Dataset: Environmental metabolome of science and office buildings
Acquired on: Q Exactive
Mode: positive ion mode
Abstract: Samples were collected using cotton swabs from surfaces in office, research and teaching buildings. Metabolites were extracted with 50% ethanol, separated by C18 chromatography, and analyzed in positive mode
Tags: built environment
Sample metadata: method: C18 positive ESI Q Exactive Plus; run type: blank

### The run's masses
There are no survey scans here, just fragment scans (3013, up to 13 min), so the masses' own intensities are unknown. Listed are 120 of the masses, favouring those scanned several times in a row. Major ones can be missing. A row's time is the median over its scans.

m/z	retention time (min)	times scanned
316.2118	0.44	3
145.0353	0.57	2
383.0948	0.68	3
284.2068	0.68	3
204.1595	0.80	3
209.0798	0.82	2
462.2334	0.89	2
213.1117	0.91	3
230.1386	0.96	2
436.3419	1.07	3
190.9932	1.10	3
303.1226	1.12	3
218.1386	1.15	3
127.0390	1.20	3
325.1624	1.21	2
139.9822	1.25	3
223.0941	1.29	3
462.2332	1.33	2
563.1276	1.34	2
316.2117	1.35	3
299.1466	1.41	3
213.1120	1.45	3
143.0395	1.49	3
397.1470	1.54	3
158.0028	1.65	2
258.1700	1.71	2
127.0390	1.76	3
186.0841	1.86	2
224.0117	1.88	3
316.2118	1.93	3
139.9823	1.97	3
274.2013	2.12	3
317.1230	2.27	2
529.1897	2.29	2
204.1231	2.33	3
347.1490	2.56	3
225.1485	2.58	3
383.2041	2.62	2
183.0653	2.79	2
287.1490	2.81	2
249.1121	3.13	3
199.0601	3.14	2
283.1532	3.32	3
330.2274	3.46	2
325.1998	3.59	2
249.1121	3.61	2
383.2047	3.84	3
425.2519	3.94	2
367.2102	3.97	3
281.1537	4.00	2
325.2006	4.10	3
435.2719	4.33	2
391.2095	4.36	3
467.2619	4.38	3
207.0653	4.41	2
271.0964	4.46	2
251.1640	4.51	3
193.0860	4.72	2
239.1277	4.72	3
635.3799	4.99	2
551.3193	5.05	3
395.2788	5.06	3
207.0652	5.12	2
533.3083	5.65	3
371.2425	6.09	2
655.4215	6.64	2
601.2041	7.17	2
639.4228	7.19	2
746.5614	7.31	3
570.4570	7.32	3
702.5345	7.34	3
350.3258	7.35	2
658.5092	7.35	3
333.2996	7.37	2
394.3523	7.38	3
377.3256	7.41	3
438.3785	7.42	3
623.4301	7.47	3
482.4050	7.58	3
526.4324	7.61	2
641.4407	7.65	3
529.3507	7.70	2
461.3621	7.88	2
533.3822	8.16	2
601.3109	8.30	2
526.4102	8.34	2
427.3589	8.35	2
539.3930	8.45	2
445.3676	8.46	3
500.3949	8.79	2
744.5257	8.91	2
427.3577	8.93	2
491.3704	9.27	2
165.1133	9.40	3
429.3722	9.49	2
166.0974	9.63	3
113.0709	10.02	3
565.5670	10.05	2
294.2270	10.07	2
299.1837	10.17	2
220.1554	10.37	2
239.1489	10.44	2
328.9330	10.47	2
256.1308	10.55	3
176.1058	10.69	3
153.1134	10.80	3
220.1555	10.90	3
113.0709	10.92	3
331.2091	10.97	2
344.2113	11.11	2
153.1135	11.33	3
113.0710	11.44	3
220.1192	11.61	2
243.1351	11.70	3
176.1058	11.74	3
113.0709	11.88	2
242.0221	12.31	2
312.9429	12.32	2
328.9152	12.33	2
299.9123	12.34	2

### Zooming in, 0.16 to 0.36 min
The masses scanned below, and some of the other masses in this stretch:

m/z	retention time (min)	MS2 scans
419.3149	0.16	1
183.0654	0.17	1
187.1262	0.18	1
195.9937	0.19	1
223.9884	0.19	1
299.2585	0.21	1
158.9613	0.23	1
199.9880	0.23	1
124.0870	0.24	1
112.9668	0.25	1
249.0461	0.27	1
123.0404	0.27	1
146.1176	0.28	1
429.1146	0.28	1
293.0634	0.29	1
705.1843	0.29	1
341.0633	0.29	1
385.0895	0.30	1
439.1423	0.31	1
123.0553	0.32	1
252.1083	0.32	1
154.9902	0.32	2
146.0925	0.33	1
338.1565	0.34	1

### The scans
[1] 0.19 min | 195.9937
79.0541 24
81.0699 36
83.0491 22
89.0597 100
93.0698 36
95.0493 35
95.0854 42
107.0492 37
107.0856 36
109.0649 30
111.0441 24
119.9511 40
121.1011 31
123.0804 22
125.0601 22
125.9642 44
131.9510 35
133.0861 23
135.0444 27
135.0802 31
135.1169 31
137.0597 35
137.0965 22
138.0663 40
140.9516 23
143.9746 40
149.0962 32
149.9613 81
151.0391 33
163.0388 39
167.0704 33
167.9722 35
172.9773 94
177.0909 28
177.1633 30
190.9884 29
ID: Likely iron adduct ion: FeC6H8N2O2+. This scan alone may not settle the call.

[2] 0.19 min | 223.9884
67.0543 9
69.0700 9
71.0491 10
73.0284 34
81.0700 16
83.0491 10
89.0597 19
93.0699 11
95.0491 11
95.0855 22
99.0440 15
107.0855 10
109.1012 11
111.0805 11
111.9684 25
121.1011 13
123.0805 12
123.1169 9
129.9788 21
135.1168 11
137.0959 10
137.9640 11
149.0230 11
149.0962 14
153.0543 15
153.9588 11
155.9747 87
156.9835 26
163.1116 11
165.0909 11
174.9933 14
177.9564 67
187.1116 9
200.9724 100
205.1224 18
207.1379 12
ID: Reads as inorganic or metal-containing ion. This scan alone may not settle the call.

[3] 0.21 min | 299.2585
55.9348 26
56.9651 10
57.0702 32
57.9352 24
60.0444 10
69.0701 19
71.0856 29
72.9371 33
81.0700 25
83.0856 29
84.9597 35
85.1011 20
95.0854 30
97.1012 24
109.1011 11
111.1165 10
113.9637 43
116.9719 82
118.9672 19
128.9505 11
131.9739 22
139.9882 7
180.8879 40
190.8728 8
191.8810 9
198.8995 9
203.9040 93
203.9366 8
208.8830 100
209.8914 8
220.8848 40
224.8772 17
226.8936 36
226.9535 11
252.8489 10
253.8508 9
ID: Tentative composition C18H35O3+. This scan alone may not settle the call. Some main peaks are unassigned, so the spectrum may be mixed.

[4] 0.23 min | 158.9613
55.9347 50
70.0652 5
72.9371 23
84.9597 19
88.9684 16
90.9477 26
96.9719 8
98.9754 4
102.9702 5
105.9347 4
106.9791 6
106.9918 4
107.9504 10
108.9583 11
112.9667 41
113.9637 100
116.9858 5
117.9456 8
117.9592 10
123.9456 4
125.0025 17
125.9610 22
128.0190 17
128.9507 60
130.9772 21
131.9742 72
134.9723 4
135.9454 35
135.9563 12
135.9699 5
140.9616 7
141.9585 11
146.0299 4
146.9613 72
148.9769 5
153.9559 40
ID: Reads as salt cluster ion.

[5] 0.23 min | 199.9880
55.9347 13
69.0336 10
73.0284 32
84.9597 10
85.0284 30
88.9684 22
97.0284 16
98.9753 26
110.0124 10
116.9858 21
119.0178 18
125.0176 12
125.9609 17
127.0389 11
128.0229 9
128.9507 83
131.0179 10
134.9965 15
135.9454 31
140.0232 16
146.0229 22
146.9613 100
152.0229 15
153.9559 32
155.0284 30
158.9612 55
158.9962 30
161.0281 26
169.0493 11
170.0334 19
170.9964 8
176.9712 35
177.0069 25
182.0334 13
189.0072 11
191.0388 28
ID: Likely iron adduct ion: FeC5H8N2O3+. This scan alone may not settle the call.

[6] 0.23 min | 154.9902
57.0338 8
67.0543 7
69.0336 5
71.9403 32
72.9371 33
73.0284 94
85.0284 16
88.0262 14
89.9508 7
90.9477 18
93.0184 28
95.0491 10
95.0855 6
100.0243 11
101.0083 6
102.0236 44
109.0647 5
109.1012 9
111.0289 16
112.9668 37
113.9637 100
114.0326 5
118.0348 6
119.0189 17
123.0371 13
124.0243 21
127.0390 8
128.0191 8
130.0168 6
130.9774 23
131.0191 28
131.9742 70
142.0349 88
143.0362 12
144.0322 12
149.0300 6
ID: Likely iron adduct ion: FeC4H7N2O+. This scan alone may not settle the call.

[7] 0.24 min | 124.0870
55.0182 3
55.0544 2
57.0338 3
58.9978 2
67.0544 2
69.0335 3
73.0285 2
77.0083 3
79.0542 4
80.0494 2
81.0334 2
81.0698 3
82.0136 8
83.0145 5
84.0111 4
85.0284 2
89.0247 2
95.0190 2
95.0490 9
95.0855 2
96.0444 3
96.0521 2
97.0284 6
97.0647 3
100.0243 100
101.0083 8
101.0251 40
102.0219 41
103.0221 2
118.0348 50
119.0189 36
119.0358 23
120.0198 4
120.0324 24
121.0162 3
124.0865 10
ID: Tentative composition C6H10N3+. The call may need more than this one scan. Some main peaks are unassigned, so the spectrum may be mixed.

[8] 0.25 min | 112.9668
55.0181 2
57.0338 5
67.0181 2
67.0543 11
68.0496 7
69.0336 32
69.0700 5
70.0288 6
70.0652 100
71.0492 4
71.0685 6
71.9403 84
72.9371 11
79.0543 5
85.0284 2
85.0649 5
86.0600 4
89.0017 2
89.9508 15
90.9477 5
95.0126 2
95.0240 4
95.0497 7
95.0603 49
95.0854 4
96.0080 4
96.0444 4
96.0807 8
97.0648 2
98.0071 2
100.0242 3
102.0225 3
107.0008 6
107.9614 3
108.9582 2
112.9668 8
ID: Unknown.

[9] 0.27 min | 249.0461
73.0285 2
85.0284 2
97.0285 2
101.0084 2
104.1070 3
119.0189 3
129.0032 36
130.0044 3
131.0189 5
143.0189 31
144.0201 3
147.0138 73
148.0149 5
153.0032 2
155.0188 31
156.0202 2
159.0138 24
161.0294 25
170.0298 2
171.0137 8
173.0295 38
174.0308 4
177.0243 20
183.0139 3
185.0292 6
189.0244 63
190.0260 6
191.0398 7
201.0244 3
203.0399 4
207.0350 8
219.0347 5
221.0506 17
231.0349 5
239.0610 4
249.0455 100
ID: Mass differences fit CO to 221.0506, C2H2O to 207.0350, C2H4O2 to 189.0244.

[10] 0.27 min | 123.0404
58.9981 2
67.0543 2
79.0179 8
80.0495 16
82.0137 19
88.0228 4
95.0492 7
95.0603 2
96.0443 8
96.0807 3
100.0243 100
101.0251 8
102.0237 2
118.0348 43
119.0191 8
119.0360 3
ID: Likely magnesium adduct ion: MgC4H7N2O+.

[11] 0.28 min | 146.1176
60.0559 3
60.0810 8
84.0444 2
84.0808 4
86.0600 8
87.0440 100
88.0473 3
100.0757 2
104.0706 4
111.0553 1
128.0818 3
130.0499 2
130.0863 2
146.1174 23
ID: [M]+ of C7H16NO2; best candidate, uncertain: Deoxycarnitine, C[N+](C)(C)CCCC(=O)O.
Chance of each structure for C7H16NO2 [M]+:
  Deoxycarnitine, C[N+](C)(C)CCCC(=O)O 0.64
  Acetylcholine, CC(=O)OCC[N+](C)(C)C 0.16
  something else 0.20
Peak formulas, by exact mass:
  60.0810 C3H10N+
  86.0600 C4H8NO+
  87.0440 C4H7O2+
  104.0706 C4H10NO2+
  146.1174 C7H16NO2+ precursor

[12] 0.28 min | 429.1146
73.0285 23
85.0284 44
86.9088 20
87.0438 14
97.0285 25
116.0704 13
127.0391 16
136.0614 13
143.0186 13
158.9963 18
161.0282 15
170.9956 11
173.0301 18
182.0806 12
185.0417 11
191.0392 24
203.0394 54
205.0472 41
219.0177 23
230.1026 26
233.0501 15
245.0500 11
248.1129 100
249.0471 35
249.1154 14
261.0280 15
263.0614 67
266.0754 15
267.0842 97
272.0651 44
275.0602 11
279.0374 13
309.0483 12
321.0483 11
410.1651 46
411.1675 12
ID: Fragments with one fitting formula: 136.0614 C5H6N5+, 127.0391 C6H7O3+, 116.0704 C5H10NO2+, 97.0285 C5H5O2+, 87.0438 C4H7O2+, 85.0284 C4H5O2+, 73.0285 C3H5O2+.

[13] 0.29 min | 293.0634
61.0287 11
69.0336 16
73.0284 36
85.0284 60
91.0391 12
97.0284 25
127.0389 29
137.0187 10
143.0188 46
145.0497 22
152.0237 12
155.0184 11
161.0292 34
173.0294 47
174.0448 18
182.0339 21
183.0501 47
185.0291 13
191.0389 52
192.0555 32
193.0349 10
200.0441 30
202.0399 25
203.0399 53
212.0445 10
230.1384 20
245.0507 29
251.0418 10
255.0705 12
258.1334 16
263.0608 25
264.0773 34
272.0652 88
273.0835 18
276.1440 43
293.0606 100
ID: Fragments with one fitting formula: 145.0497 C6H9O4+, 127.0389 C6H7O3+, 97.0284 C5H5O2+, 91.0391 C3H7O3+, 85.0284 C4H5O2+, 73.0284 C3H5O2+, 69.0336 C4H5O+, 61.0287 C2H5O2+.

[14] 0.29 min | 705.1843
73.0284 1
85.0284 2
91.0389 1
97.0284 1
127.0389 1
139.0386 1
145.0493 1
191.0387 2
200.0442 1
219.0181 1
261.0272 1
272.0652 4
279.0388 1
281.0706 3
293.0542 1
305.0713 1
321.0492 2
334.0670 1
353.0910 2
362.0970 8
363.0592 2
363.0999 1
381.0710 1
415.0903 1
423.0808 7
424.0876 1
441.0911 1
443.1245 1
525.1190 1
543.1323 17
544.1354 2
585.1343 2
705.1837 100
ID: Tentative composition C27H38NaO20+. This scan alone may not settle the call.
Peak formulas, by exact mass:
  85.0284 C4H5O2+
  127.0389 C6H7O3+
  272.0652 C13H13NaO5+•
  362.0970 C16H19NaO8+•
  443.1245 C12H27O17+
  543.1323 C21H28NaO15+
  705.1837 C27H38NaO20+ precursor

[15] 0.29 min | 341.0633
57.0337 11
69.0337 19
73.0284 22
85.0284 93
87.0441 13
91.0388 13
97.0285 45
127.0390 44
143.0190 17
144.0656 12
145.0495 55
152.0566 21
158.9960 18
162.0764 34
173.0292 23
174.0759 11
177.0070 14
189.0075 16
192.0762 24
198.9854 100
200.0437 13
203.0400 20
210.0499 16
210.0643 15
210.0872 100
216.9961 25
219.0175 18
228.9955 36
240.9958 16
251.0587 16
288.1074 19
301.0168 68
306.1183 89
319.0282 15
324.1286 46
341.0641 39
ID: Mass differences fit C2H8NO4P to 200.0437. Fragments with one fitting formula: 162.0764 C6H12NO4+, 145.0495 C6H9O4+, 144.0656 C6H10NO3+, 127.0390 C6H7O3+, 97.0285 C5H5O2+, 91.0388 C3H7O3+, 87.0441 C4H7O2+, 85.0284 C4H5O2+, 73.0284 C3H5O2+, 69.0337 C4H5O+, 57.0337 C3H5O+.

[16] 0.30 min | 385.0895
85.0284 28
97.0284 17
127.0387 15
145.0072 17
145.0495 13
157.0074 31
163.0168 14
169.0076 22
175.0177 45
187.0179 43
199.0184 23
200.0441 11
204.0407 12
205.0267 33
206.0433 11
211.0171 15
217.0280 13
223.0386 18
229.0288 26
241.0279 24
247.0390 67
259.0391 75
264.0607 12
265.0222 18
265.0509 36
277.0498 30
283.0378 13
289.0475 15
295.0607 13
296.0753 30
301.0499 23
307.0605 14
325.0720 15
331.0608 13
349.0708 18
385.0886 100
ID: Mass differences fit C6H12O6 to 205.0267. Fragments with one fitting formula: 145.0495 C6H9O4+, 127.0387 C6H7O3+, 97.0284 C5H5O2+, 85.0284 C4H5O2+.

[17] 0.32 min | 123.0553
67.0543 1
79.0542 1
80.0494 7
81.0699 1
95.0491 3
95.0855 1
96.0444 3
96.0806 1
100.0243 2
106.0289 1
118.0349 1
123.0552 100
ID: Likely Nicotinamide, NC(=O)c1cccnc1 (C6H6N2O, [M+H]+). Likely class: Pyridines and derivatives.
Chance of each structure for C6H6N2O [M+H]+:
  Nicotinamide, NC(=O)c1cccnc1 0.82
  something else 0.18
Peak formulas, by exact mass:
  67.0543 C5H7+
  80.0494 C5H6N+
  96.0444 C5H6NO+
  106.0289 C6H4NO+
  123.0552 C6H7N2O+ precursor

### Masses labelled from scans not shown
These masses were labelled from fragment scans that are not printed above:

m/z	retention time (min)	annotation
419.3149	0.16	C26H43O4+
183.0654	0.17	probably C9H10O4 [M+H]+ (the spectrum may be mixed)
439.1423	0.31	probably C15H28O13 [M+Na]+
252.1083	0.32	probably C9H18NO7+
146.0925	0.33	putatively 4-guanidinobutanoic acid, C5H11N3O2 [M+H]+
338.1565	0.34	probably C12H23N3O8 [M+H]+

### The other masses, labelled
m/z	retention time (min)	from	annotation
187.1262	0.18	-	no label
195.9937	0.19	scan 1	probably an iron adduct ion
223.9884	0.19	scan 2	probably an inorganic or metal-containing ion
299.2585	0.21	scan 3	tentatively C18H35O3+ (the spectrum may be mixed)
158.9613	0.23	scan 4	probably a salt cluster ion
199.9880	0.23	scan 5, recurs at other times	probably an iron adduct ion (perhaps background, or a peak's tail)
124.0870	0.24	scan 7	tentatively C6H10N3+ (the spectrum may be mixed)
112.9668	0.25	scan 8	no label
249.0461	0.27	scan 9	no label
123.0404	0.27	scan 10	probably a magnesium adduct ion
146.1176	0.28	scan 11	tentatively Deoxycarnitine, C7H16NO2 [M]+
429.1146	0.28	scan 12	no label
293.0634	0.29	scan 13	no label
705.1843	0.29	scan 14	tentatively C27H38NaO20+
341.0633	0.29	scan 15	no label
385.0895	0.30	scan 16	no label
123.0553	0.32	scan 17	likely Nicotinamide, C6H6N2O [M+H]+
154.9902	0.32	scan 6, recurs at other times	probably an iron adduct ion (perhaps background, or a peak's tail)